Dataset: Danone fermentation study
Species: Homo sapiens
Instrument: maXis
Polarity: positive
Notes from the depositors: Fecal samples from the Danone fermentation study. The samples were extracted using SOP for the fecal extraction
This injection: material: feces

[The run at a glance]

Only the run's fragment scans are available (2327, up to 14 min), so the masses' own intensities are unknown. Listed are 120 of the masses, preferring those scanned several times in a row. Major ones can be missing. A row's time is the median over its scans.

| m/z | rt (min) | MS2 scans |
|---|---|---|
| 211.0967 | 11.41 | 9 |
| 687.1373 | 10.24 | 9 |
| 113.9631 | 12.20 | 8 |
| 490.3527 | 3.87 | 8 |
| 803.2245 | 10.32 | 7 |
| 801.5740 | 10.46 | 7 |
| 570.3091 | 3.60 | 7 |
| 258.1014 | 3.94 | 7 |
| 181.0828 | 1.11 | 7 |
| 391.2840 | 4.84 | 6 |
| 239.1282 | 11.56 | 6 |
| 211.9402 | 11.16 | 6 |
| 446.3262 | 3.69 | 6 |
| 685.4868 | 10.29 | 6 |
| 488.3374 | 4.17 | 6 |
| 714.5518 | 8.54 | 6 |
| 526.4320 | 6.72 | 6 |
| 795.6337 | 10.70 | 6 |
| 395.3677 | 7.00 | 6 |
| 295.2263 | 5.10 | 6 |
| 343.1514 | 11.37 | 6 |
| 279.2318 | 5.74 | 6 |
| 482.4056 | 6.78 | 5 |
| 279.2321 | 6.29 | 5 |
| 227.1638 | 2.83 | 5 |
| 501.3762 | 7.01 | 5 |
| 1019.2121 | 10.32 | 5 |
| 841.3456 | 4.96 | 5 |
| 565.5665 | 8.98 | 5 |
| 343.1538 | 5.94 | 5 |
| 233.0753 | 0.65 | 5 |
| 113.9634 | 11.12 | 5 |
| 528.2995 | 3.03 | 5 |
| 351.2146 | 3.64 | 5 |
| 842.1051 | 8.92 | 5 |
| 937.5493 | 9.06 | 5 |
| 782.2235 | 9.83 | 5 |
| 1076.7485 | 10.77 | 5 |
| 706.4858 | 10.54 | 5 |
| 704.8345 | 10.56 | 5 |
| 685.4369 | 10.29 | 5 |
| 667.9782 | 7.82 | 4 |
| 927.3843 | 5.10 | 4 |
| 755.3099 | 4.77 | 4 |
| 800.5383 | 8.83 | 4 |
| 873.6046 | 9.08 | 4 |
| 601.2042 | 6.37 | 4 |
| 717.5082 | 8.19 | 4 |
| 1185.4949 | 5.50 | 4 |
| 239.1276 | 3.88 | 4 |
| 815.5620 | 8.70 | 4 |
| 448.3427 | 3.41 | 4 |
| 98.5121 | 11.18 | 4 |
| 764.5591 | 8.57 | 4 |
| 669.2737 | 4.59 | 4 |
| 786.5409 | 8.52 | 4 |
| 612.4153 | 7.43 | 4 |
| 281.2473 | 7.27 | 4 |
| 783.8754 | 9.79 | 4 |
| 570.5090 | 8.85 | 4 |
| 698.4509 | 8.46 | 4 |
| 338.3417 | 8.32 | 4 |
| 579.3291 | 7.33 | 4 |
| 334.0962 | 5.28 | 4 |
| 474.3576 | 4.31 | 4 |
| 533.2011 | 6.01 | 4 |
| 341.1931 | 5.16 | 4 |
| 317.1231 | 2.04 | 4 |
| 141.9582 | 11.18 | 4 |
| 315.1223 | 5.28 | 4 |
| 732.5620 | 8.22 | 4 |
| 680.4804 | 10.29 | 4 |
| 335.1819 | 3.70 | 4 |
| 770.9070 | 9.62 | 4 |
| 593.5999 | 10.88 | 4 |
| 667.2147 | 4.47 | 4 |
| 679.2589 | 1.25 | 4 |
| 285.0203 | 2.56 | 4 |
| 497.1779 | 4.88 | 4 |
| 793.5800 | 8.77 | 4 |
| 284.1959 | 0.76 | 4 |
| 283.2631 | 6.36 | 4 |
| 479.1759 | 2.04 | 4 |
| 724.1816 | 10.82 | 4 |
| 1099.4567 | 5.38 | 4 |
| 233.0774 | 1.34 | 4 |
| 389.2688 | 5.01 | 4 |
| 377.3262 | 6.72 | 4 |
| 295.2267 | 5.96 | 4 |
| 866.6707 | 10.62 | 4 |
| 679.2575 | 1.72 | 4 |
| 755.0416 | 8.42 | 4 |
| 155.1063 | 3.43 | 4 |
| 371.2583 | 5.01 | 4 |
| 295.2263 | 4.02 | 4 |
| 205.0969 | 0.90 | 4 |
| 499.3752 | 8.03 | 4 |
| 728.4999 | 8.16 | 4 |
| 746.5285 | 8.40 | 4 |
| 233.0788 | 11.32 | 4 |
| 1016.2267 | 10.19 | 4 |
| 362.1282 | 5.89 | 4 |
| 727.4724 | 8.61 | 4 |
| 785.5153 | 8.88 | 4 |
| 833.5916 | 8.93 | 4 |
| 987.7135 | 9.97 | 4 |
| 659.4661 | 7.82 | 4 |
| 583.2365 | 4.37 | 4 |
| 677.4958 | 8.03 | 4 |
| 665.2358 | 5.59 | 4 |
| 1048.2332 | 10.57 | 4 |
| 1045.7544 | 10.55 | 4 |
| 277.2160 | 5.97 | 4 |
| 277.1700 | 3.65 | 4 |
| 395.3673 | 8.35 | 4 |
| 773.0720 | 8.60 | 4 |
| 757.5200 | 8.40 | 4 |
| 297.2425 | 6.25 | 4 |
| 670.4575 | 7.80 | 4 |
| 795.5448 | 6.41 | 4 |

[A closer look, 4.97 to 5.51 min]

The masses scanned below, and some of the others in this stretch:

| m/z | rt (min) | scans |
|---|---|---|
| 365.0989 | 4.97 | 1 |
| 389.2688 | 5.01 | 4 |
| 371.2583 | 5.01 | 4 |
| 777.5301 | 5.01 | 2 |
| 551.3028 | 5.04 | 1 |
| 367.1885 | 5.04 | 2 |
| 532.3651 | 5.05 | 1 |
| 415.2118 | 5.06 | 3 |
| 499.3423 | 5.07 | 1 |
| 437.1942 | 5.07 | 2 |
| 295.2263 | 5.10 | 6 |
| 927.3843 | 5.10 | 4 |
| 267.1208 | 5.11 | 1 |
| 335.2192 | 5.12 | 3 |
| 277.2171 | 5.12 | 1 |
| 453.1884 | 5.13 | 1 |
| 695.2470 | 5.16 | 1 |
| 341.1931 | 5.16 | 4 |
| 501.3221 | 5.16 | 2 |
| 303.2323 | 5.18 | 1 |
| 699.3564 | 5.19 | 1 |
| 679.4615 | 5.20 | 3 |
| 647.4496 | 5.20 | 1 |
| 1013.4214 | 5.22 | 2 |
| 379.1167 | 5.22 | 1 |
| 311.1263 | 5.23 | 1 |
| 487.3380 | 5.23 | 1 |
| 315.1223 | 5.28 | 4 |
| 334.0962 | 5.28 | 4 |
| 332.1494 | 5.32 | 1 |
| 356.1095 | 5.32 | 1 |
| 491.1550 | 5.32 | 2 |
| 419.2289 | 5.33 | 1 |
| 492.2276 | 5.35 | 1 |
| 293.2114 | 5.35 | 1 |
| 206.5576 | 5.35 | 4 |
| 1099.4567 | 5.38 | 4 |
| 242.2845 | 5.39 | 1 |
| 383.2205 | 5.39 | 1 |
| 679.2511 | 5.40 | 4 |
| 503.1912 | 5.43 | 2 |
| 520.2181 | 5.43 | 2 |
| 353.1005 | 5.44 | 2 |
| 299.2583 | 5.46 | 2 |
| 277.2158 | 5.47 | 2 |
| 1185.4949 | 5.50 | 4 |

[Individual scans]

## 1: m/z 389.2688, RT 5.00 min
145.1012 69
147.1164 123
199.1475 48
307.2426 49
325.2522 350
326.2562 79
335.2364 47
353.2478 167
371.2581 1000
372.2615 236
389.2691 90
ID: The ion is C24H37O4+. Likely class: Steroids and steroid derivatives.
Fragment ions: 389.2691: precursor | 371.2581: C24H35O3+ (loss of H2O) | 353.2478: C24H33O2+ (loss of 2 H2O) | 335.2364: C24H31O+ (loss of 3 H2O) | 325.2522: C23H33O+ (loss of CH2O2 + H2O) | 307.2426: C23H31+ | 199.1475: C15H19+ | 147.1164: C11H15+ | 145.1012: C11H13+

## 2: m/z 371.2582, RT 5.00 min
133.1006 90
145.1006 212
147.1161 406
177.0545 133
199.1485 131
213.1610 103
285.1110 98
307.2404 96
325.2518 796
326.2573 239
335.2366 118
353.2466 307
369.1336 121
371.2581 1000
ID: The ion is C24H35O3+. Likely class: Steroids and steroid derivatives.
Fragment ions: 371.2581: precursor | 353.2466: C24H33O2+ (loss of H2O) | 335.2366: C24H31O+ (loss of 2 H2O) | 325.2518: C23H33O+ (loss of CH2O2) | 307.2404: C23H31+ (loss of CH2O2 + H2O) | 199.1485: C15H19+ | 177.0545: C10H9O3+ | 147.1161: C11H15+ | 145.1006: C11H13+ | 133.1006: C10H13+

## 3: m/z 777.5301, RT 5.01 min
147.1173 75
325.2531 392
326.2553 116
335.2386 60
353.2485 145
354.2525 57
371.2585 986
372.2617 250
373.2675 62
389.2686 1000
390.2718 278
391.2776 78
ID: The ion is C48H73O8+. Likely class: Steroids and steroid derivatives.
Fragment ions: 389.2686: C24H37O4+ | 371.2585: C24H35O3+ | 353.2485: C24H33O2+ | 325.2531: C23H33O+ | 147.1173: C11H15+

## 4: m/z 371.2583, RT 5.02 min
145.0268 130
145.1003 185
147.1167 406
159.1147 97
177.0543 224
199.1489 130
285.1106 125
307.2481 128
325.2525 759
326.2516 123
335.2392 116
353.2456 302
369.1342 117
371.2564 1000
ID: The ion is C24H35O3+. Likely class: Steroids and steroid derivatives.
Fragment ions: 371.2564: precursor | 353.2456: C24H33O2+ (loss of H2O) | 325.2525: C23H33O+ (loss of CH2O2) | 199.1489: C15H19+ | 177.0543: C10H9O3+ | 147.1167: C11H15+ | 145.1003: C11H13+

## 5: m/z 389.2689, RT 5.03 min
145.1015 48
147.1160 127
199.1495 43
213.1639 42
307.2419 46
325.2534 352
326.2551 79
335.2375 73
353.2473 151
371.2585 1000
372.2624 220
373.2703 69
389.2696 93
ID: The ion is C24H37O4+. Likely class: Steroids and steroid derivatives.
Fragment ions: 389.2696: precursor | 371.2585: C24H35O3+ (loss of H2O) | 353.2473: C24H33O2+ (loss of 2 H2O) | 335.2375: C24H31O+ (loss of 3 H2O) | 325.2534: C23H33O+ (loss of CH2O2 + H2O) | 307.2419: C23H31+ | 213.1639: C16H21+ | 147.1160: C11H15+ | 145.1015: C11H13+

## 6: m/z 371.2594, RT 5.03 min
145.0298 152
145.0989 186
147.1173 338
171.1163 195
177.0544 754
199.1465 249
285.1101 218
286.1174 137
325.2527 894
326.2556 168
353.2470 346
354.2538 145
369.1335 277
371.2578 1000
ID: The ion is C24H35O3+. Likely class: Steroids and steroid derivatives.
Fragment ions: 371.2578: precursor | 354.2538: C24H34O2+• | 353.2470: C24H33O2+ (loss of H2O) | 325.2527: C23H33O+ (loss of CH2O2) | 177.0544: C10H9O3+ | 171.1163: C13H15+ | 147.1173: C11H15+

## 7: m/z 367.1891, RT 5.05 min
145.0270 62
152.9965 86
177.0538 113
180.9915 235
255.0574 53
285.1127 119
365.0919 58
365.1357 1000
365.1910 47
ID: Tentative composition C16H32O7P+. A better scan would help confirm this. Some main peaks are unassigned, so the spectrum may be mixed.

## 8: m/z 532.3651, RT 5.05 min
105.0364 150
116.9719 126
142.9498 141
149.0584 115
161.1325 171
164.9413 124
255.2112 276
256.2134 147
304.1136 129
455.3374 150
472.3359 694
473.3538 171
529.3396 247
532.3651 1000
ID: Tentative composition C31H50NO6+. A better scan would help confirm this.

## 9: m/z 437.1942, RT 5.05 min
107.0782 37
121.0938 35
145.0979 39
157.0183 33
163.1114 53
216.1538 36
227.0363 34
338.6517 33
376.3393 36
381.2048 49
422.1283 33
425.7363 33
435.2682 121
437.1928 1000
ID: Tentative composition C24H30NaO6+. A better scan would help confirm this.

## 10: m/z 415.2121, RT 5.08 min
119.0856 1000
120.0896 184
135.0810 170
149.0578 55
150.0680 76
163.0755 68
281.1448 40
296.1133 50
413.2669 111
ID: Likely formula C24H30O6 ([M+H]+, ion C24H31O6+).
Candidates for C24H30O6 [M+H]+, with the chance of each: Eplerenone, COC(=O)C1CC2=CC(=O)CCC2(C)C23OC2CC2(C)C(CCC24CCC(=O)O4)C13: 10% | Austinoneol, C=C1C2(C)CC3=C(C)C4(C=CC(=O)OC4(C)C)CCC3(C)C1(C(=O)OC)C(=O)C2O: 9% | not listed: 81%
Fragment ions: 163.0755: C10H11O2+ | 135.0810: C9H11O+ | 119.0856: C9H11+

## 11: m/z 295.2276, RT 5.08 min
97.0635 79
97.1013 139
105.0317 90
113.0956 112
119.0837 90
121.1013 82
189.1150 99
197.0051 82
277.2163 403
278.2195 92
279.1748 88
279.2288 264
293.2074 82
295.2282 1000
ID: Tentative composition C18H31O3+.

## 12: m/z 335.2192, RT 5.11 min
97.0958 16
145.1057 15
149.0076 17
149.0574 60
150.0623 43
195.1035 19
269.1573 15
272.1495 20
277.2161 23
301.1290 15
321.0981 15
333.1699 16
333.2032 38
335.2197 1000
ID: Likely formula C18H32O4 ([M+Na]+, ion C18H32NaO4+).

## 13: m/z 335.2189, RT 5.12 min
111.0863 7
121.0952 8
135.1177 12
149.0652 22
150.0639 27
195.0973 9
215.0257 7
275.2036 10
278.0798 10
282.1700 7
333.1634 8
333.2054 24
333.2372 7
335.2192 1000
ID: Tentative composition C18H32NaO4+. A better scan would help confirm this.

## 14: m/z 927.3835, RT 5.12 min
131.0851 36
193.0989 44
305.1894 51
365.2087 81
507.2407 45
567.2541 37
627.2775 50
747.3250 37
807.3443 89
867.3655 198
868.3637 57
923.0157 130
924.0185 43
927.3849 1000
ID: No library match. No formula scored well. Precursor loses C2H4O2 to 867.3655. Low-mass fragments fit 131.0851 C10H11+.

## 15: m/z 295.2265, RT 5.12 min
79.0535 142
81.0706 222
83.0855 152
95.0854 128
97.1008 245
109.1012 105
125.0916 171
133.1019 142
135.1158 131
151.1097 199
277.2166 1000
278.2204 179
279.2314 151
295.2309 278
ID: The ion is C18H31O3+.
Fragment ions: 277.2166: C18H29O2+ (loss of H2O) | 135.1158: C10H15+ | 133.1019: C10H13+ | 109.1012: C8H13+ | 97.1008: C7H13+ | 95.0854: C7H11+ | 83.0855: C6H11+ | 81.0706: C6H9+ | 79.0535: C6H7+

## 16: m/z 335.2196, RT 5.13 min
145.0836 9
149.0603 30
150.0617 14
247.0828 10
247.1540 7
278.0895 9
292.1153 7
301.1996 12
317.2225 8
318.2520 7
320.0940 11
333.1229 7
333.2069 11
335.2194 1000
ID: Tentative composition C18H32NaO4+. A better scan would help confirm this.

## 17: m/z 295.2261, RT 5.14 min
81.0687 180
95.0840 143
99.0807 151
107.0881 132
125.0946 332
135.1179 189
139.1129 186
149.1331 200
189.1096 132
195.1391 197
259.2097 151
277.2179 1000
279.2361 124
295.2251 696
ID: The ion is C18H31O3+.

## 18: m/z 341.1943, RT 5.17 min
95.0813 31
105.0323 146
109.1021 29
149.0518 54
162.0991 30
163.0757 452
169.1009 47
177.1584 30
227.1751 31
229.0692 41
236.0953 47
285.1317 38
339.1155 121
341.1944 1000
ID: Tentative composition C18H29O6+. A better scan would help confirm this.
Fragment ions: 341.1944: precursor | 285.1317: C14H21O6+ (loss of C4H8) | 229.0692: C10H13O6+ | 169.1009: C13H13+ | 163.0757: C10H11O2+ | 109.1021: C8H13+

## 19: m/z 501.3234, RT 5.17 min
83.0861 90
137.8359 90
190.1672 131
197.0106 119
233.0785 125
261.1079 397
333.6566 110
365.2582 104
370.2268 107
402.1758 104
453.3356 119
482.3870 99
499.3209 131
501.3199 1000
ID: Tentative composition C30H45O6+. A better scan would help confirm this.

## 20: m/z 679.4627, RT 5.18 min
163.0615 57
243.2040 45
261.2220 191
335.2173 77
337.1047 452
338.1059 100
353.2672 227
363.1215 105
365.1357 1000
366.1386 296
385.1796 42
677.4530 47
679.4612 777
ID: Tentative composition C33H68NaO12+. This ion alone may not settle the call.

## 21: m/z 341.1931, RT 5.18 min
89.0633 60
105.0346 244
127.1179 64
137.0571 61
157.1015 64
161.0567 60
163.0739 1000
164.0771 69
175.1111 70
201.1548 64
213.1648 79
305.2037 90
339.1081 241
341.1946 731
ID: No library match. No formula scored well. Low-mass fragments fit 157.1015 C12H13+.

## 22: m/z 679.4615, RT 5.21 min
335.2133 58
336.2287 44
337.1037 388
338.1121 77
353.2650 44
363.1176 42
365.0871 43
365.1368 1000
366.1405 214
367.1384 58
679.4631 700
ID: Tentative composition C33H68NaO12+. This ion alone may not settle the call.

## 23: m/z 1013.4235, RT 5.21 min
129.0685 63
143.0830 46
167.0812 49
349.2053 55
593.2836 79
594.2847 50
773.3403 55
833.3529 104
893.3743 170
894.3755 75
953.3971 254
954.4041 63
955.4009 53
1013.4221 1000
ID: Tentative composition C46H70NaO23+. A better scan would help confirm this.
Fragment ions: 1013.4221: precursor | 953.3971: C44H66NaO21+ (loss of C2H4O2) | 893.3743: C42H62NaO19+ | 833.3529: C40H58NaO17+

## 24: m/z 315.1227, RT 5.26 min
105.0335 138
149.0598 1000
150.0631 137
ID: [M+H]+ of C18H18O5; best candidate, uncertain: Diethylene glycol dibenzoate, O=C(OCCOCCOC(=O)c1ccccc1)c1ccccc1.
Candidates for C18H18O5 [M+H]+, with the chance of each: Diethylene glycol dibenzoate, O=C(OCCOCCOC(=O)c1ccccc1)c1ccccc1: 62% | not listed: 38%
Fragment ions: 149.0598: C9H9O2+ | 105.0335: C7H5O+

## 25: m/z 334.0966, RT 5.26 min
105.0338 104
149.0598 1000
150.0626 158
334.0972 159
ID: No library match. No formula scored well.

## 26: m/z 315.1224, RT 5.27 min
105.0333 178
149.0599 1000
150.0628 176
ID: [M+H]+ of C18H18O5; best candidate, uncertain: Diethylene glycol dibenzoate, O=C(OCCOCCOC(=O)c1ccccc1)c1ccccc1.
Candidates for C18H18O5 [M+H]+, with the chance of each: Diethylene glycol dibenzoate, O=C(OCCOCCOC(=O)c1ccccc1)c1ccccc1: 62% | not listed: 38%
Fragment ions: 149.0599: C9H9O2+ | 105.0333: C7H5O+

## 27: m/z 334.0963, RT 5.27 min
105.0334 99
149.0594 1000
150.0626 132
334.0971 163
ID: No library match. No formula scored well.

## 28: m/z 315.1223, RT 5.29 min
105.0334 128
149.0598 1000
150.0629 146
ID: [M+H]+ of C18H18O5; best candidate, uncertain: Diethylene glycol dibenzoate, O=C(OCCOCCOC(=O)c1ccccc1)c1ccccc1.
Candidates for C18H18O5 [M+H]+, with the chance of each: Diethylene glycol dibenzoate, O=C(OCCOCCOC(=O)c1ccccc1)c1ccccc1: 62% | not listed: 38%
Fragment ions: 149.0598: C9H9O2+ | 105.0334: C7H5O+

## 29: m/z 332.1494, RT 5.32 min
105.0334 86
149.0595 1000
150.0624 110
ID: Elutes with scan 24, and together they fit one molecule, C18H18O5, as [M+H]+ there and [M+NH4]+ here. Likely Diethylene glycol dibenzoate, O=C(OCCOCCOC(=O)c1ccccc1)c1ccccc1 or a close isomer (C18H18O5, [M+NH4]+).
Candidates for C18H18O5 [M+NH4]+, with the chance of each: Diethylene glycol dibenzoate, O=C(OCCOCCOC(=O)c1ccccc1)c1ccccc1: 49% | not listed: 51%
Fragment ions: 149.0595: C9H9O2+ | 105.0334: C7H5O+

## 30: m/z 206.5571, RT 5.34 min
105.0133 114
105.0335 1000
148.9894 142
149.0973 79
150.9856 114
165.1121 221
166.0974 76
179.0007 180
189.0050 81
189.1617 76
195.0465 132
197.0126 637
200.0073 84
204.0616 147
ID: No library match. No formula scored well.

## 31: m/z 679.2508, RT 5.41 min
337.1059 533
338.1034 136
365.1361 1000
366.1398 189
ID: Tentative composition C38H40NaO10+. This ion alone may not settle the call.

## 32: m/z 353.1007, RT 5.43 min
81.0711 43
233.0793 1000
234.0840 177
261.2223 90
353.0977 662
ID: Likely formula C18H18O6 ([M+Na]+, ion C18H18NaO6+). A better scan would help confirm this.
Candidates for C18H18O6 [M+Na]+, with the chance of each: O=C(OCCOCCOC(=O)c1ccccc1O)c1ccccc1 (in silico): 18% | not listed: 82%
Fragment ions: 353.0977: precursor | 233.0793: C11H14NaO4+

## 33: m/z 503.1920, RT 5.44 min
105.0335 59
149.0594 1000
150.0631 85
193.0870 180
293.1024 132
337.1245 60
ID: Tentative composition C26H31O10+. A better scan would help confirm this.
Fragment ions: 293.1024: C15H17O6+ | 149.0594: C9H9O2+ | 105.0335: C7H5O+

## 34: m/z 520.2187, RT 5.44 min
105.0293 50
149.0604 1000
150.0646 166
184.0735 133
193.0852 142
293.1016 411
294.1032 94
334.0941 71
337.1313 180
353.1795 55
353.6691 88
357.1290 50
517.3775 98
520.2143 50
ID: Tentative composition C26H34NO10+. A better scan would help confirm this.
Fragment ions: 520.2143: precursor | 337.1313: C20H19NO4+• | 293.1016: C15H17O6+ | 193.0852: C11H13O3+ | 149.0604: C9H9O2+

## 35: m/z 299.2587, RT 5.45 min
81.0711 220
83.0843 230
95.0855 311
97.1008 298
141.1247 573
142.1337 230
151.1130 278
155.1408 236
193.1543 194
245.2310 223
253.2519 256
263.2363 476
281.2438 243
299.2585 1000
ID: The ion is C18H35O3+.

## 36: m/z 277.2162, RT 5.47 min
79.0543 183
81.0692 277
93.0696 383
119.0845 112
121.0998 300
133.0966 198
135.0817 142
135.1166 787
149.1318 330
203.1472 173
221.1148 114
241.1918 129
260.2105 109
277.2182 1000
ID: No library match. Tentative formulas, best first: C18H29O2+, score 0.41. Low-mass fragments fit 149.1318 C11H17+, 135.1166 C10H15+, 93.0696 C7H9+, 81.0692 C6H9+, 79.0543 C6H7+.

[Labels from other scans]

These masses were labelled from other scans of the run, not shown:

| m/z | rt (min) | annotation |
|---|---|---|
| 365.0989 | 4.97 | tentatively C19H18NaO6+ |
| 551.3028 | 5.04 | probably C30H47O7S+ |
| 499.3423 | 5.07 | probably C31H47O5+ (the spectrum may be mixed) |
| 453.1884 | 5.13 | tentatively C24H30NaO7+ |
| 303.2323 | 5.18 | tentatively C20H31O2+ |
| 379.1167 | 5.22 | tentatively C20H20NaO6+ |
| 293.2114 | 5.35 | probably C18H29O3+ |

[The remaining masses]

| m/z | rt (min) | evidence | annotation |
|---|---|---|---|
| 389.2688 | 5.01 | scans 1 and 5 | C24H37O4+ |
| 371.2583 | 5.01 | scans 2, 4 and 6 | C24H35O3+ |
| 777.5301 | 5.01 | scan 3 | C48H73O8+ |
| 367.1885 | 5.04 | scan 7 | tentatively C16H32O7P+ (the spectrum may be mixed) |
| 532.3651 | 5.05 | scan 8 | tentatively C31H50NO6+ |
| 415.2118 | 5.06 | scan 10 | probably C24H30O6 [M+H]+ |
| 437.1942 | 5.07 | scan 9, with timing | probably [M+Na]+ of the molecule that gives 415.2118 (C24H30O6) |
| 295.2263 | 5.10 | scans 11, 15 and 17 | tentatively C18H31O3+ |
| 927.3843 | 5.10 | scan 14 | unknown |
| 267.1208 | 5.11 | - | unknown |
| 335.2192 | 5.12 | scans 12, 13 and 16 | probably C18H32O4 [M+Na]+ |
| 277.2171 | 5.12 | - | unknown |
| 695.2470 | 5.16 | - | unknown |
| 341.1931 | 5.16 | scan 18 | tentatively C18H29O6+ |
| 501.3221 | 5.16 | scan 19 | tentatively C30H45O6+ |
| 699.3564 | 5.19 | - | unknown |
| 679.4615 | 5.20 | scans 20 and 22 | tentatively C33H68NaO12+ |
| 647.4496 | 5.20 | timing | probably [2M+Na]+ of the molecule that gives 335.2192 (C18H32O4) |
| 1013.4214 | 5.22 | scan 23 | tentatively C46H70NaO23+ |
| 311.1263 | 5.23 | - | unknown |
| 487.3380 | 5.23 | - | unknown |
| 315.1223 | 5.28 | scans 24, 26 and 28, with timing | probably [M+H]+ of the molecule that gives 332.1494 (likely Diethylene glycol dibenzoate or an isomer), usually a lab contaminant |
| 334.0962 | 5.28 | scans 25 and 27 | unknown |
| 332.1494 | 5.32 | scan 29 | likely Diethylene glycol dibenzoate or an isomer, C18H18O5 [M+NH4]+, usually a lab contaminant |
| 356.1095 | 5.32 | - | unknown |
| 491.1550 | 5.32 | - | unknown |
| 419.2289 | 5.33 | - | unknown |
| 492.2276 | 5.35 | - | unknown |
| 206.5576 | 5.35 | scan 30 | unknown |
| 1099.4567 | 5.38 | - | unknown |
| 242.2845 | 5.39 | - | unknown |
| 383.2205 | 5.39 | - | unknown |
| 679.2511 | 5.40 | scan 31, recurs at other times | tentatively C38H40NaO10+ (perhaps background, or a peak's tail) |
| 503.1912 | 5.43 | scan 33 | tentatively C26H31O10+ |
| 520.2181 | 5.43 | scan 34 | tentatively C26H34NO10+ |
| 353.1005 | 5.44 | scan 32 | probably C18H18O6 [M+Na]+ |
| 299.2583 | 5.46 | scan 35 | probably C18H35O3+ |
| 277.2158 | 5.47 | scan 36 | unknown |
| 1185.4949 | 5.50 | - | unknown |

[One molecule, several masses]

- At 5.06 min, 2 masses probably come from one molecule, C24H30O6: 415.2118 [M+H]+ and 437.1942 [M+Na]+.
- At 5.12 min, 2 masses probably come from one molecule, C18H32O4: 335.2192 [M+Na]+ and 647.4496 [2M+Na]+.
- At 5.32 min, 2 masses probably come from one molecule, likely Diethylene glycol dibenzoate or an isomer (C18H18O5), usually a lab contaminant: 332.1494 [M+NH4]+ and 315.1223 [M+H]+.